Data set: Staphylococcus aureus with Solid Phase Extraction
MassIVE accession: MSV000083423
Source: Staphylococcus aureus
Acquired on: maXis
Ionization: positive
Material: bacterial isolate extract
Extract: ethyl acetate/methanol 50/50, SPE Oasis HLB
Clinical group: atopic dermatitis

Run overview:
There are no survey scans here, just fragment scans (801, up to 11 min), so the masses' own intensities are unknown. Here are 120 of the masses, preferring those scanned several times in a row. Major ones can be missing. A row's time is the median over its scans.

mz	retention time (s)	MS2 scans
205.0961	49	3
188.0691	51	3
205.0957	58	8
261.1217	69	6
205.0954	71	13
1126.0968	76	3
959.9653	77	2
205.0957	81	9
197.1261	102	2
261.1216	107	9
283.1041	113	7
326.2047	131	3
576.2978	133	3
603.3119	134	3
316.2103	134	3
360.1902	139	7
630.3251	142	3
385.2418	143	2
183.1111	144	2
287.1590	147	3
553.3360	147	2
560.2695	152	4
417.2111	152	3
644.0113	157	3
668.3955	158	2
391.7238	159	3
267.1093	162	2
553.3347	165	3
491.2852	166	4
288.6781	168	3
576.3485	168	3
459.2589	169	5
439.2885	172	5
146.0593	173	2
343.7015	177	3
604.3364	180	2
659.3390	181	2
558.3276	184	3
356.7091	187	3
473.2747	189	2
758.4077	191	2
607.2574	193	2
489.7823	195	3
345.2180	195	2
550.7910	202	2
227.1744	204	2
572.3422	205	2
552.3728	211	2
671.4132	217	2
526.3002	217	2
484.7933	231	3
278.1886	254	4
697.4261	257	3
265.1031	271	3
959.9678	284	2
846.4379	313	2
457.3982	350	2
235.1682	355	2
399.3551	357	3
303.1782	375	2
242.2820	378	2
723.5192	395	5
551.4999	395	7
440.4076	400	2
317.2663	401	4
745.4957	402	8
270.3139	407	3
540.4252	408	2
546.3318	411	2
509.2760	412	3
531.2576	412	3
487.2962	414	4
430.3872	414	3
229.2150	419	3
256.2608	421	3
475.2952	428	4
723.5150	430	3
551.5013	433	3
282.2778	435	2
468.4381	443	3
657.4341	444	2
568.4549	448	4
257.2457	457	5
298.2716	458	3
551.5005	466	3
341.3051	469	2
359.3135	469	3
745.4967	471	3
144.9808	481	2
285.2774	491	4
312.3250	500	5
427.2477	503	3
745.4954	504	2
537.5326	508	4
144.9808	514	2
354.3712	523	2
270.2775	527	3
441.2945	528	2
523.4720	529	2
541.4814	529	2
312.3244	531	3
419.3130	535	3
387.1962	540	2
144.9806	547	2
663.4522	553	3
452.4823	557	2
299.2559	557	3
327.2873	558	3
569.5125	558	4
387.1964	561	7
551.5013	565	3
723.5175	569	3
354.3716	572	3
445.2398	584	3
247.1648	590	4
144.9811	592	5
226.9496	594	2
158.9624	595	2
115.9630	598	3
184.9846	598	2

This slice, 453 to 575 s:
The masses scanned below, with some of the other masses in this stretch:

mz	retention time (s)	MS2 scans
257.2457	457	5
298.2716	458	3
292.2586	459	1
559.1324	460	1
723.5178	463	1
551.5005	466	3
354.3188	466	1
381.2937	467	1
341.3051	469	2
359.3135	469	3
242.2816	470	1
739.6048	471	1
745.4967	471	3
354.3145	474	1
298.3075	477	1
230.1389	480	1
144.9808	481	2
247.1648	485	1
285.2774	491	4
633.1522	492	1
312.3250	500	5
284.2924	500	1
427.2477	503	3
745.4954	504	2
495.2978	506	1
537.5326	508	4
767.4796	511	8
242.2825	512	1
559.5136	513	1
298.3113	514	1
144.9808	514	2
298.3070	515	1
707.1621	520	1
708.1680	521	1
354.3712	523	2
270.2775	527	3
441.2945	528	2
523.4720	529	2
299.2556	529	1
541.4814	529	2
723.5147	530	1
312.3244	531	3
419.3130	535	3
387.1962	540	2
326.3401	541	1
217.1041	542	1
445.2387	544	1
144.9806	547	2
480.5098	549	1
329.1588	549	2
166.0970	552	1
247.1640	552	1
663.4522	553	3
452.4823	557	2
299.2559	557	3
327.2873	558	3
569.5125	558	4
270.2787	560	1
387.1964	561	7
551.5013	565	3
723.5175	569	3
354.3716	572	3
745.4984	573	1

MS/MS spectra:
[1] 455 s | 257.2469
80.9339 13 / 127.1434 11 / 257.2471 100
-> Tentative composition C16H33O2+. A better scan would help confirm this.

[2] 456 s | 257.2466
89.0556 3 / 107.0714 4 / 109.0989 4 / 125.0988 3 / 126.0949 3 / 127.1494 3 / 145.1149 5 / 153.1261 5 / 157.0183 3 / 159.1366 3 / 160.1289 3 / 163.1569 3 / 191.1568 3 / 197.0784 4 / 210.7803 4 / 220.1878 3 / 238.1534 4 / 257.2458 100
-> Composition C16H33O2+; not identified further. A better scan would help confirm this.

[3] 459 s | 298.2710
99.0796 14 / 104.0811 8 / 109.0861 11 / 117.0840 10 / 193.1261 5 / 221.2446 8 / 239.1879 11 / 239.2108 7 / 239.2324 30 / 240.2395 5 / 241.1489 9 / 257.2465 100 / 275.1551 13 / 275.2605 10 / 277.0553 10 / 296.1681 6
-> Tentative composition C18H36NO2+.

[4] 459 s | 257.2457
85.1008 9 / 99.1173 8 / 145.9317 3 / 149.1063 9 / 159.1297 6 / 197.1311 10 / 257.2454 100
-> Composition C16H33O2+; not identified further. A better scan would help confirm this.

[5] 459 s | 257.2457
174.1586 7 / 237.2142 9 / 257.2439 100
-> Composition C16H33O2+; not identified further. A better scan would help confirm this.

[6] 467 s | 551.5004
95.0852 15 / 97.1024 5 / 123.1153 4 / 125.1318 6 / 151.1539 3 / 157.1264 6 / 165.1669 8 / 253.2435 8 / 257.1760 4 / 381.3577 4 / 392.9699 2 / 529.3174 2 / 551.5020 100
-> Tentative composition C35H67O4+.

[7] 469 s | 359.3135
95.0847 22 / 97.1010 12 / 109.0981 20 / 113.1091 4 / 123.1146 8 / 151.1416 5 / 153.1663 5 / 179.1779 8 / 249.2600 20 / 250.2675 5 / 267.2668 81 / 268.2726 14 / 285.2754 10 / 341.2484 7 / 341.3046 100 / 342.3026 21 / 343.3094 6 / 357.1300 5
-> Probably MG 18:0, C21H42O4, as [M+H]+.

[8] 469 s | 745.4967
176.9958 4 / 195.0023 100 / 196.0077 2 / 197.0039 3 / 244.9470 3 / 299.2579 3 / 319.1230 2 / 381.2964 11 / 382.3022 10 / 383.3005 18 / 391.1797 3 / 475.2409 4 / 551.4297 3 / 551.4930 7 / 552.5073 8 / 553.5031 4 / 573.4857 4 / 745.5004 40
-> Ion C38H75NaO10P+, likely [M+Na]+ of C38H75O10P; structure open. Class: Glycerophospholipids.

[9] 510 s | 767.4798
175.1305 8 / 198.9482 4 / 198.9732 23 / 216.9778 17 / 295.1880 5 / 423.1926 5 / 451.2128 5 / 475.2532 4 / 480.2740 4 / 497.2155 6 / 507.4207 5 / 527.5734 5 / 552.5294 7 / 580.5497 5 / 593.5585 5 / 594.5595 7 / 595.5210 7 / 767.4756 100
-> Tentative composition C40H73NaO10P+. A better scan would help confirm this.

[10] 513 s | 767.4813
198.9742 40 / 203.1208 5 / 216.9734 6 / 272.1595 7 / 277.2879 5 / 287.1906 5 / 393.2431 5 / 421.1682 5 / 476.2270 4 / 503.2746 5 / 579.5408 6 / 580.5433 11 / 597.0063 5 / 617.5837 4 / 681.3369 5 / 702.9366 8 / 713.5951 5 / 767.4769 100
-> Tentative composition C40H73NaO10P+.

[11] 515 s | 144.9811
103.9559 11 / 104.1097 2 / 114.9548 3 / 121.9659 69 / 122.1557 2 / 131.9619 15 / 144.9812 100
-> Reads as inorganic or metal-containing ion.

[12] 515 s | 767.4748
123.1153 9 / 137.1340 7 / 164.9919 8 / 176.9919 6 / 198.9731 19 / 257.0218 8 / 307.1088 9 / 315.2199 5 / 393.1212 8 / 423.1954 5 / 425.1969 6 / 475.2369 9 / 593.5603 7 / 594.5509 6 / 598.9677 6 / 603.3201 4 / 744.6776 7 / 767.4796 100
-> Tentative composition C40H73NaO10P+. A better scan would help confirm this.

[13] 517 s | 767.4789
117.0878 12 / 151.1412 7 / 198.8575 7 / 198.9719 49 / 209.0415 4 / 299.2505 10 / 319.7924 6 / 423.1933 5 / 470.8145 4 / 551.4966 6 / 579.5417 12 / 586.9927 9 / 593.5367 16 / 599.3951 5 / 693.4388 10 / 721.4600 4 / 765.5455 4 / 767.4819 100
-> Tentative composition C40H73NaO10P+. A better scan would help confirm this.

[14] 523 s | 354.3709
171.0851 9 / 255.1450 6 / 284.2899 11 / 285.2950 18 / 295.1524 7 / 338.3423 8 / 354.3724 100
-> Tentative composition C23H48NO+.

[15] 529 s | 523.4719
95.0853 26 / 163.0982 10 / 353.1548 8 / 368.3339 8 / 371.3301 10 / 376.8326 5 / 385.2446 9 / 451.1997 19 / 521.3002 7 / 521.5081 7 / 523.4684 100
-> Tentative composition C33H63O4+. Another ion of the same compound would help confirm this.

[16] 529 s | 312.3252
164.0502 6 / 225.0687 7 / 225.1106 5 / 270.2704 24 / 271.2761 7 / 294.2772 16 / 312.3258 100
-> Tentative composition C20H42NO+. A better scan would help confirm this.

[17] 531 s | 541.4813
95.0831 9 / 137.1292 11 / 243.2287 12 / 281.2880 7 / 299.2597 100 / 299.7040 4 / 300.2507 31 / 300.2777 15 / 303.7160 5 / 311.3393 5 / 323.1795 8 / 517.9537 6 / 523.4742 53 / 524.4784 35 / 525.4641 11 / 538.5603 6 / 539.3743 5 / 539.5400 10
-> Tentative composition C33H65O5+.

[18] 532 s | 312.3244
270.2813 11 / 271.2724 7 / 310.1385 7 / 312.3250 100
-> Tentative composition C20H42NO+. A better scan would help confirm this.

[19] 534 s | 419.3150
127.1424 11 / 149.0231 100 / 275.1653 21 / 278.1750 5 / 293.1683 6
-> [M+H]+ of C26H42O4; a weak lead is Diisononyl phthalate, CC(C)CCCCCCOC(=O)c1ccccc1C(=O)OCCCCCCC(C)C or something close to it. Class: Benzene and substituted derivatives.
Candidates for C26H42O4 [M+H]+, with the chance of each: Diisononyl phthalate, CC(C)CCCCCCOC(=O)c1ccccc1C(=O)OCCCCCCC(C)C, p=0.35 | Dinonyl phthalate, CCCCCCCCCOC(=O)c1ccccc1C(=O)OCCCCCCCCC, p=0.04 | CCCCCC(CCC)OC(=O)c1ccccc1C(=O)OCCC(CCC)C(C)C, p=0.03 | none of these, p=0.58

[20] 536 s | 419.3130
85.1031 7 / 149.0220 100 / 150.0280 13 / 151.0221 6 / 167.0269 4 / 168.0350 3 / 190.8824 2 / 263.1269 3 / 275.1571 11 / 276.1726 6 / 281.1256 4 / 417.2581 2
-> Ion C26H43O4+, likely [M+H]+ of C26H42O4; structure open. Class: Benzene and substituted derivatives.
Candidates for C26H42O4 [M+H]+, with the chance of each: Diisononyl phthalate, CC(C)CCCCCCOC(=O)c1ccccc1C(=O)OCCCCCCC(C)C, p=0.34 | Dinonyl phthalate, CCCCCCCCCOC(=O)c1ccccc1C(=O)OCCCCCCCCC, p=0.05 | none of these, p=0.61

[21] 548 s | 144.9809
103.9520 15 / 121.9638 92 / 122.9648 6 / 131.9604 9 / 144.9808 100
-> Likely chromium adduct ion: CrC2H7NO3+. A better scan would help confirm this.

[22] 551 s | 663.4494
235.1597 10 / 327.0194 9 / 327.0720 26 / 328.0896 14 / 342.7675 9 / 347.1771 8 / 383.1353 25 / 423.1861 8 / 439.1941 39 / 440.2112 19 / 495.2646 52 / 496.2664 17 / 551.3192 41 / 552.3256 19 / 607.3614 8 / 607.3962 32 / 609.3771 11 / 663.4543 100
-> [M+H]+ of C42H63O4P, probably Tris(2,4-di-tert-butylphenyl)phosphate, CC(C)(C)c1ccc(OP(=O)(Oc2ccc(C(C)(C)C)cc2C(C)(C)C)Oc2ccc(C(C)(C)C)cc2C(C)(C)C)c(C(C)(C)C)c1.

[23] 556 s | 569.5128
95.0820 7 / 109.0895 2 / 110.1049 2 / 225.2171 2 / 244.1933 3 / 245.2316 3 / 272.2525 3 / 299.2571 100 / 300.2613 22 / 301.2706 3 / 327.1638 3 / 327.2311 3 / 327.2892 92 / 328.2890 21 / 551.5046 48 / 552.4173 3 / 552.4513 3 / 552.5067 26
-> Tentative composition C35H69O5+.

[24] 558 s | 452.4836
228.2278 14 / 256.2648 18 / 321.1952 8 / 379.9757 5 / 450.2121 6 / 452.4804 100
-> Tentative composition C30H62NO+. A better scan would help confirm this.

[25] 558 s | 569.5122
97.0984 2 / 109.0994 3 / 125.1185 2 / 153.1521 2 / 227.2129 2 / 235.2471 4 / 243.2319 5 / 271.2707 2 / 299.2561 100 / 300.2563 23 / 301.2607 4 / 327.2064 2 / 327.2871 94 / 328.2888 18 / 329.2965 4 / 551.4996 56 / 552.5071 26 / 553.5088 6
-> Tentative composition C35H69O5+.

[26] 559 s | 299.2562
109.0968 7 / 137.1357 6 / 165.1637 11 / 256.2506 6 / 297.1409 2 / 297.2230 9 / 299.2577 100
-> Ion C18H35O3+, likely [M+H]+ of C18H34O3; structure open.

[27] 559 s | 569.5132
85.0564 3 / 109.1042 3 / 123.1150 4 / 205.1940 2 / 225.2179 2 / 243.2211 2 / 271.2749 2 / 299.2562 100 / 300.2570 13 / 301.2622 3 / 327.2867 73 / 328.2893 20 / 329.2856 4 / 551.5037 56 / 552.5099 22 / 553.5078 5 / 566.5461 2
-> Tentative composition C35H69O5+.

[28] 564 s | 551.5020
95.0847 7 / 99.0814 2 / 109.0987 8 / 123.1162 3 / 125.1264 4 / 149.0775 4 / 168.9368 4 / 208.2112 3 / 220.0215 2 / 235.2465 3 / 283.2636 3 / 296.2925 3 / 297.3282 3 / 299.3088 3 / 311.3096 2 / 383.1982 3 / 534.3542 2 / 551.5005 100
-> Tentative composition C35H67O4+.

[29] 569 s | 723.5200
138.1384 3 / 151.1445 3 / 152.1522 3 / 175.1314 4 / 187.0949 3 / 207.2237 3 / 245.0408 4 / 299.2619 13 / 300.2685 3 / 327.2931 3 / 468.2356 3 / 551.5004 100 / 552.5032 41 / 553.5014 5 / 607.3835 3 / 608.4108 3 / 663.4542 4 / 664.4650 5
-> Ion C38H76O10P+, likely [M+H]+ of C38H75O10P; structure open. Class: Glycerophospholipids.

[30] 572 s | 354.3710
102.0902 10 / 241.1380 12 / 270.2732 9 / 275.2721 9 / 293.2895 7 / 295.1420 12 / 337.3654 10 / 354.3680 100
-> Composition C23H48NO+; not identified further. A better scan would help confirm this.

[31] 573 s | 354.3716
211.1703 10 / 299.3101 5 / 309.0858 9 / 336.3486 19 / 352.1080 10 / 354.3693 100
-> Tentative composition C23H48NO+. A better scan would help confirm this.

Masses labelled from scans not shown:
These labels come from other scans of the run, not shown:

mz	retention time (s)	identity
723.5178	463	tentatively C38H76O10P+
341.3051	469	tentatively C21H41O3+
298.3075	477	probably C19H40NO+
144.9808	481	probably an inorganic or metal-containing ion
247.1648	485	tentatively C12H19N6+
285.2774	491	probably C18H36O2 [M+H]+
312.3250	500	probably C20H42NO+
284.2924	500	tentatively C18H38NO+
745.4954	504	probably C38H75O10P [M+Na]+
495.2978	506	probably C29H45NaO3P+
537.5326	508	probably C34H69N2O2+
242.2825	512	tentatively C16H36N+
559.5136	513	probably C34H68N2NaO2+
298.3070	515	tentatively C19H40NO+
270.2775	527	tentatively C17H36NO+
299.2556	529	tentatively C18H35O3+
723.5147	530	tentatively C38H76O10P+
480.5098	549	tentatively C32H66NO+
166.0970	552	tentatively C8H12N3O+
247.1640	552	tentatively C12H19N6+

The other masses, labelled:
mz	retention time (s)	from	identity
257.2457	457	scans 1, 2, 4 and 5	tentatively C16H33O2+
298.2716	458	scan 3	tentatively C18H36NO2+
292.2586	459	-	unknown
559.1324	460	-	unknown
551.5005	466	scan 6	tentatively C35H67O4+
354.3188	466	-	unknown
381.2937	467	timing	probably [M+Na]+ of the molecule that gives 359.3135 (likely MG 18:0)
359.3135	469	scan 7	likely MG 18:0, C21H42O4 [M+H]+
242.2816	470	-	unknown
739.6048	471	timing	probably [2M+Na]+ of the molecule that gives 359.3135 (likely MG 18:0)
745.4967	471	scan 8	probably C38H75O10P [M+Na]+
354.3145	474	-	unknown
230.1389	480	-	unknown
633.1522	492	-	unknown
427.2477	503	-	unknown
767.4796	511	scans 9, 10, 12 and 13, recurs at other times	tentatively C40H73NaO10P+ (perhaps background, or a peak's tail)
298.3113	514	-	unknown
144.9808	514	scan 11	probably an inorganic or metal-containing ion
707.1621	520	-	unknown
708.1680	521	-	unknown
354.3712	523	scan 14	tentatively C23H48NO+
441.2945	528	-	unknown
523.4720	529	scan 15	tentatively C33H63O4+
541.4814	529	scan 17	tentatively C33H65O5+
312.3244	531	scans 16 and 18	tentatively C20H42NO+
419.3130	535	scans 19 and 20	tentatively Diisononyl phthalate or an isomer, C26H42O4 [M+H]+, usually a lab contaminant
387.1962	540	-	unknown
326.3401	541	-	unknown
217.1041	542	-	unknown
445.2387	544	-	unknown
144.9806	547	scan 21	probably a chromium adduct ion
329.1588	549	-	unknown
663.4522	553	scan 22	likely Tris(2,4-di-tert-butylphenyl)phosphate, C42H63O4P [M+H]+, usually a lab contaminant
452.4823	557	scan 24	tentatively C30H62NO+
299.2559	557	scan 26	probably C18H34O3 [M+H]+
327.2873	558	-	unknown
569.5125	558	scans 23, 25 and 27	tentatively C35H69O5+
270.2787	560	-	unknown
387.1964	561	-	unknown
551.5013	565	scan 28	tentatively C35H67O4+
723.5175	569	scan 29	probably C38H75O10P [M+H]+
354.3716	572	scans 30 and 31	probably C23H48NO+
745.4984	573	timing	probably [M+Na]+ of the molecule that gives 723.5175 (C38H75O10P)

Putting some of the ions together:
- At 469 s, 3 masses probably come from one molecule, likely MG 18:0 (C21H42O4): 359.3135 [M+H]+, 381.2937 [M+Na]+ and 739.6048 [2M+Na]+.
- At 569 s, 2 masses probably come from one molecule, C38H75O10P: 723.5175 [M+H]+ and 745.4984 [M+Na]+.